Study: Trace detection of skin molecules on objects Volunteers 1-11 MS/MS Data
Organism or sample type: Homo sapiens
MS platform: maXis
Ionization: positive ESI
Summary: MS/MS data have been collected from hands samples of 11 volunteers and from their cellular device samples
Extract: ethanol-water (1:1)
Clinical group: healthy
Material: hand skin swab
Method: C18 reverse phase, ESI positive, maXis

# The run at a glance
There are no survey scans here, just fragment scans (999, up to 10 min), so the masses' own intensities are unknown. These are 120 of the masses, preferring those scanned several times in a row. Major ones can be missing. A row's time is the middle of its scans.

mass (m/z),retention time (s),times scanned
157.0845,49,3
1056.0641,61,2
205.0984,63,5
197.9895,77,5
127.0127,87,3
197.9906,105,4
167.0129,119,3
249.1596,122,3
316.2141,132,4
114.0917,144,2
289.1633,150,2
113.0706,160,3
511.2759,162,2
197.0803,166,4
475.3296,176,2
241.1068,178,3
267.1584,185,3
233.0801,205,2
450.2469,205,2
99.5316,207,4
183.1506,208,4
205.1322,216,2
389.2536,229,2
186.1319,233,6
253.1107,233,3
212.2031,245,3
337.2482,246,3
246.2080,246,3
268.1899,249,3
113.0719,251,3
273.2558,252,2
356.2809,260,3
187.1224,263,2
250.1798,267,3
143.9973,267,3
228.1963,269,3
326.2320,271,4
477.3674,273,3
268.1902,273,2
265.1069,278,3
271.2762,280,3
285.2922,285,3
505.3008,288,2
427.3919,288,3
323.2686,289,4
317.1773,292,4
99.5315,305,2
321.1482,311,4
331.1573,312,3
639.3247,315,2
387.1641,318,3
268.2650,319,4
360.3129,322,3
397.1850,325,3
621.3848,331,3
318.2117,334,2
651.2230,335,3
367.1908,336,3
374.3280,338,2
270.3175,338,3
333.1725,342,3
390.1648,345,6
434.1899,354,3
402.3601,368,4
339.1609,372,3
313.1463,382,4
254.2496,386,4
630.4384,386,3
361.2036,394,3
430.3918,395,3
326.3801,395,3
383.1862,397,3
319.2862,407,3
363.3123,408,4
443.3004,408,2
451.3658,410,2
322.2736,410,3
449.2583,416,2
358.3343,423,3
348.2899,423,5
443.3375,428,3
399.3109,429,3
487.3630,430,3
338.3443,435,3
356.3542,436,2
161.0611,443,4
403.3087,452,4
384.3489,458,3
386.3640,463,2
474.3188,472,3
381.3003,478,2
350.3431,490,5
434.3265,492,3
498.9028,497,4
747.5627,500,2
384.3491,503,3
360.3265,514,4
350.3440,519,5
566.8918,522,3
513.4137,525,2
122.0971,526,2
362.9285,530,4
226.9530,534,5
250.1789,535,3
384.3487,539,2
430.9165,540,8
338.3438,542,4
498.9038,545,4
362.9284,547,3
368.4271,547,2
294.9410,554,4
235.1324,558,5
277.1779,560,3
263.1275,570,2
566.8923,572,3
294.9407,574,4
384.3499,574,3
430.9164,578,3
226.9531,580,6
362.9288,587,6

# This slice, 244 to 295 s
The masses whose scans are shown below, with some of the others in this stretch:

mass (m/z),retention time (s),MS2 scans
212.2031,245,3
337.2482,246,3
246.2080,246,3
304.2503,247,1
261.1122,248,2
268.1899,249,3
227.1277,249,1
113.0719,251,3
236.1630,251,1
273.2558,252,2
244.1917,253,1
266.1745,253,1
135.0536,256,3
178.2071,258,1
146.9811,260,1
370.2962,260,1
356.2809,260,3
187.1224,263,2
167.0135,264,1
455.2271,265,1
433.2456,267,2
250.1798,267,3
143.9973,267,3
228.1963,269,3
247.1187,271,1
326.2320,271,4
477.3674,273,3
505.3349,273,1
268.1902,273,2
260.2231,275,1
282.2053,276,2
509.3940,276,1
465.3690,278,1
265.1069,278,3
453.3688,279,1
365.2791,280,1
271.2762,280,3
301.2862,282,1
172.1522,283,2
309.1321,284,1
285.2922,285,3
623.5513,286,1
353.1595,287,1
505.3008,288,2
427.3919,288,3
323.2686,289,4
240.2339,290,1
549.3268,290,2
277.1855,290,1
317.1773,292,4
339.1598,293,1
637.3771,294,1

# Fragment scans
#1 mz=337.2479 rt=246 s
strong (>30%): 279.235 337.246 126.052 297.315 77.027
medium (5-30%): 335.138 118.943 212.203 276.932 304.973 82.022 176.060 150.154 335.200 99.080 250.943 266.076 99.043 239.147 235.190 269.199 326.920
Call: Ion formula probably C17H34N2NaO3+. This ion alone may not settle the call. Much of the strong signal is not assigned to this ion.

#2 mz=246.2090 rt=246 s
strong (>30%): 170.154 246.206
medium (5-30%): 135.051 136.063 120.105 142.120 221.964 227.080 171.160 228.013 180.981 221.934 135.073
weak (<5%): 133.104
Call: Ion formula probably C13H28NO3+.

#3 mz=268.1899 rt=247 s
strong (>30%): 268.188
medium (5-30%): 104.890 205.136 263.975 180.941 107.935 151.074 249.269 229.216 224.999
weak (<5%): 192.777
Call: Ion formula probably C13H27NNaO3+. This ion alone may not settle the call.

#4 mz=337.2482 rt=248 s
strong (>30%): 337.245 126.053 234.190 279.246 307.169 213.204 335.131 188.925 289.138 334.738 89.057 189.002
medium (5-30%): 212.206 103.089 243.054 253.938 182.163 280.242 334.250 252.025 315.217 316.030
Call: Ion formula probably C17H34N2NaO3+. This ion alone may not settle the call. Much of the strong signal is not assigned to this ion.

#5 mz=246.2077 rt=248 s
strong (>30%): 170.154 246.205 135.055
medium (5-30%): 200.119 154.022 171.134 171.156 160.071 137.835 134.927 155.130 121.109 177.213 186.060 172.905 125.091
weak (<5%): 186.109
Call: Ion formula probably C13H28NO3+. This scan alone may not settle the call. Much of the strong signal is not assigned to this ion.

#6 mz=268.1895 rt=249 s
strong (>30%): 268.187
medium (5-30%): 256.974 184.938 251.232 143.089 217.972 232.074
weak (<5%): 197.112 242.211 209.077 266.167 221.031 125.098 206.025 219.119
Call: Ion formula probably C13H27NNaO3+. This ion alone may not settle the call.

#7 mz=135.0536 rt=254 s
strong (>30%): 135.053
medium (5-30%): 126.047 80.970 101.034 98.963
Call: Ion formula probably C5H8N2NaO+. This ion alone may not settle the call.

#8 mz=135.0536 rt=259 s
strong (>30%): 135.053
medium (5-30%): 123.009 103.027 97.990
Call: Ion formula probably C5H8N2NaO+. This ion alone may not settle the call.

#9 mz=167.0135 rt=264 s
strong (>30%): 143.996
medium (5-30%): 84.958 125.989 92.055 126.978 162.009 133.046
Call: Reads as calcium adduct ion (CaC5H7N2O2+).

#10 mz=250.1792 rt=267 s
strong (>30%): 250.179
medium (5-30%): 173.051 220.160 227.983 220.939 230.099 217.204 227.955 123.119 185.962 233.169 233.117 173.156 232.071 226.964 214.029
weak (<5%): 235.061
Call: Ion formula probably C13H25NNaO2+. This ion alone may not settle the call.

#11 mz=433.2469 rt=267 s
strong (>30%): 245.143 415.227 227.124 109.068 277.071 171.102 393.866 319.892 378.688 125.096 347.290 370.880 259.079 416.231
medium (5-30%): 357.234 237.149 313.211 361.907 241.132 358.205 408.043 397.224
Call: Ion formula probably C21H37O9+. Much of the strong signal is not assigned to this ion.

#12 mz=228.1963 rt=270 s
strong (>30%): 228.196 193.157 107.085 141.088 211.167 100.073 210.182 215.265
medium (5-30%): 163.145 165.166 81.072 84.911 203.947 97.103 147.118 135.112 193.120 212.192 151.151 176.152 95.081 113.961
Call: Composition C13H26NO2+; not identified further. This scan alone may not settle the call. Much of the strong signal is not assigned to this ion.

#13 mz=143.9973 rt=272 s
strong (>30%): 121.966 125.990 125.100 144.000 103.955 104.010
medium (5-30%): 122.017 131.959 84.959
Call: Likely inorganic or metal-containing ion. This scan alone may not settle the call.

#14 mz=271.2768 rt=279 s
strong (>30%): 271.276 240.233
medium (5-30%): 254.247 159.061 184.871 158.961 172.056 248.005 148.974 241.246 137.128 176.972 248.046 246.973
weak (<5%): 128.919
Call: Ion formula probably C16H35N2O+.

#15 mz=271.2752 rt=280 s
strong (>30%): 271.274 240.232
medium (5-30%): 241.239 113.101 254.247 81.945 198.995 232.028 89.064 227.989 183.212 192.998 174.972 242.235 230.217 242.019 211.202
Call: [M+H]+ of C16H34N2O; a weak lead is putrescine-C12:0, CCCCCCCCCCCC(=O)NCCCCN or something close to it. This scan alone may not settle the call.
Peak formulas, by exact mass: 271.274: C16H35N2O+ (precursor); 254.247: C16H32NO+ (loss of NH3); 240.232: C15H30NO+ (loss of CH5N); 183.212: C13H27+ (loss of C3H8N2O)

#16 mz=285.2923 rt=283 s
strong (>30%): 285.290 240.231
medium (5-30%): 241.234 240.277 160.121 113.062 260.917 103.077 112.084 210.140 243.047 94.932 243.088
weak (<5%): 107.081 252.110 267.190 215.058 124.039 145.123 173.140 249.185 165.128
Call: C17H37N2O+; most likely C17H36N2O as [M+H]+. No structure assigned.
Peak formulas, by exact mass: 285.290: C17H37N2O+ (precursor); 240.231: C15H30NO+ (loss of C2H7N)
Structure candidates for C17H36N2O [M+H]+, most likely first: N-[3-(Dimethylamino)propyl]dodecanamide, CCCCCCCCCCCC(=O)NCCCN(C)C 0.13; N-[2-(dimethylamino)ethyl]tridecanamide, CCCCCCCCCCCCC(=O)NCCN(C)C 0.13; N-[3-(ethylamino)propyl]dodecanamide, CCCCCCCCCCCC(=O)NCCCNCC 0.03; none of these 0.71

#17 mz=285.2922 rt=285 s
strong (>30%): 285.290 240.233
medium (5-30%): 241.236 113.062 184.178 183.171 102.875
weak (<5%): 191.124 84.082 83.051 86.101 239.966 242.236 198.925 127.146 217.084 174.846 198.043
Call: C17H37N2O+; most likely C17H36N2O as [M+H]+. No structure assigned. This scan alone may not settle the call.
Peak formulas, by exact mass: 285.290: C17H37N2O+ (precursor); 240.233: C15H30NO+ (loss of C2H7N)
Structure candidates for C17H36N2O [M+H]+, most likely first: N-[3-(Dimethylamino)propyl]dodecanamide, CCCCCCCCCCCC(=O)NCCCN(C)C 0.14; N-[2-(dimethylamino)ethyl]tridecanamide, CCCCCCCCCCCCC(=O)NCCN(C)C 0.05; N-[3-(ethylamino)propyl]dodecanamide, CCCCCCCCCCCC(=O)NCCCNCC 0.03; none of these 0.78

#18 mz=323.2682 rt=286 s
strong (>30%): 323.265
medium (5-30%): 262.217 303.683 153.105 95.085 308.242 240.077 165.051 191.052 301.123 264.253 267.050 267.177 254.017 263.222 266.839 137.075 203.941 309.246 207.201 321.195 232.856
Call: Ion formula probably C17H36N2NaO2+. This ion alone may not settle the call.

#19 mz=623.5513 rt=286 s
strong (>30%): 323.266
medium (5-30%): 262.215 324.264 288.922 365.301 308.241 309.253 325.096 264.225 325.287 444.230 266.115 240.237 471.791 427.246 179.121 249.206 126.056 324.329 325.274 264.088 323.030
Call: C34H72N4NaO4+; most likely C17H36N2O2 as [2M+Na]+. No structure assigned. This ion alone may not settle the call.
Peak formulas, by exact mass: 365.301: C21H42NaO3+; 325.274: C20H37O3+

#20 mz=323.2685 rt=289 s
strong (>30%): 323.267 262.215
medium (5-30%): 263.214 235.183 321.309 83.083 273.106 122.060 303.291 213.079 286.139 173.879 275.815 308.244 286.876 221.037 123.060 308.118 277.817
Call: Elutes with scan 19, and the two masses fit one molecule, C17H36N2O2, as [2M+Na]+ there and [M+Na]+ here. The ion is then C17H36N2NaO2+.

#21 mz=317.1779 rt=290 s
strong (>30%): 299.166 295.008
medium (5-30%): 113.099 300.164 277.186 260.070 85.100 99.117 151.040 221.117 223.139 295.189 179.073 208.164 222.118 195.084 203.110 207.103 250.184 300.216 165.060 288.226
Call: Ion formula probably C19H25O4+. Much of the strong signal is not assigned to this ion.

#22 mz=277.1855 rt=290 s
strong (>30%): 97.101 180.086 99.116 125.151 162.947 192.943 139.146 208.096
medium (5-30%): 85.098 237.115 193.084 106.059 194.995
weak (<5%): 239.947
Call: Ion formula probably C14H29O3S+. Much of the strong signal is not assigned to this ion.

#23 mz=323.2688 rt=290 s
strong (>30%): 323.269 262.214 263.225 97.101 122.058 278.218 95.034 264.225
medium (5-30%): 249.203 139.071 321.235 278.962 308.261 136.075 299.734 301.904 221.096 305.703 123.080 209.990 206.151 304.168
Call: Appears at about the same time as scan 19, and together they fit one molecule, C17H36N2O2, as [2M+Na]+ there and [M+Na]+ here. From this scan alone: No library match. No formula scored well.

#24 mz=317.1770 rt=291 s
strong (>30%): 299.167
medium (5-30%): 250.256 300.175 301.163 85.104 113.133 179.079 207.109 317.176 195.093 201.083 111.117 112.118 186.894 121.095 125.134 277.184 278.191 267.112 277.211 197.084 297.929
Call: Ion formula probably C19H25O4+. Much of the strong signal is not assigned to this ion.

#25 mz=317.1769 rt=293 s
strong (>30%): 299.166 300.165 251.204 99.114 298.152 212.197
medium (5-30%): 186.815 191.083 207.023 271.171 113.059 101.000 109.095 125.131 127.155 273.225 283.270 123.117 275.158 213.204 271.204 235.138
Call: Ion formula probably C19H25O4+. Much of the strong signal is not assigned to this ion.

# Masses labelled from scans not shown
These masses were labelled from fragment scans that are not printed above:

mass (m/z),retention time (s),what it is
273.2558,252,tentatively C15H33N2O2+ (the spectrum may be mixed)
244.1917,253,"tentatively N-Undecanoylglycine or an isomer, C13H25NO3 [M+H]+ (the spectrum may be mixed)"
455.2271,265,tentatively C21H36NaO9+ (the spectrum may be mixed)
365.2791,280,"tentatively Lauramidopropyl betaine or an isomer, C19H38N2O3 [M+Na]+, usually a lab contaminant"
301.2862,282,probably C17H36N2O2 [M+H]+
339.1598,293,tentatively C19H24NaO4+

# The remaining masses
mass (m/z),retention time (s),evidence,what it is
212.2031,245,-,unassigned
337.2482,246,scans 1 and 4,tentatively C17H34N2NaO3+ (the spectrum may be mixed)
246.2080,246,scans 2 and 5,tentatively C13H28NO3+
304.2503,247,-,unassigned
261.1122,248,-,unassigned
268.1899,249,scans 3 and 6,tentatively C13H27NNaO3+
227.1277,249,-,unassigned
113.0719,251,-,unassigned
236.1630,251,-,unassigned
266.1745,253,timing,probably [M+Na]+ of the molecule that gives 244.1917 (tentatively N-Undecanoylglycine or an isomer)
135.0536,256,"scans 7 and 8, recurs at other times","tentatively C5H8N2NaO+ (perhaps background, or a peak's tail)"
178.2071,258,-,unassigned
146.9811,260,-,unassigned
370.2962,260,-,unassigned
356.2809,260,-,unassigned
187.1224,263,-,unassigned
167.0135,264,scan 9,probably a calcium adduct ion
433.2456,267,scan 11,tentatively C21H37O9+ (the spectrum may be mixed)
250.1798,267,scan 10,tentatively C13H25NNaO2+
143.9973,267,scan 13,probably an inorganic or metal-containing ion
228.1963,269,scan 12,probably C13H26NO2+ (the spectrum may be mixed)
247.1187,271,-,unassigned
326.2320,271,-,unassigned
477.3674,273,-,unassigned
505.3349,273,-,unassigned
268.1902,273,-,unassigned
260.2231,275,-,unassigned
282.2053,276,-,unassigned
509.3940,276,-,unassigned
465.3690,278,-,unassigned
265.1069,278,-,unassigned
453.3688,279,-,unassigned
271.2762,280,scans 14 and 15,"tentatively putrescine-C12:0 or an isomer, C16H34N2O [M+H]+"
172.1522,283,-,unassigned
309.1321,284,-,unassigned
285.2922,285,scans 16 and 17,probably C17H36N2O [M+H]+
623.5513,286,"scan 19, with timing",probably [2M+Na]+ of the molecule that gives 301.2862 (C17H36N2O2)
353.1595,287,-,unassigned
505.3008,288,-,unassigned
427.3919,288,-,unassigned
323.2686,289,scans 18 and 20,tentatively C17H36N2NaO2+
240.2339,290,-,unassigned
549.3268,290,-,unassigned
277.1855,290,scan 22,tentatively C14H29O3S+ (the spectrum may be mixed)
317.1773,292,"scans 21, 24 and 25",tentatively C19H25O4+ (the spectrum may be mixed)
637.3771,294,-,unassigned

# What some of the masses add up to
- At 253 s, 2 masses probably come from one molecule, tentatively N-Undecanoylglycine or an isomer (C13H25NO3): 244.1917 [M+H]+ and 266.1745 [M+Na]+.
- At 282 s, 2 masses probably come from one molecule, C17H36N2O2: 301.2862 [M+H]+ and 623.5513 [2M+Na]+.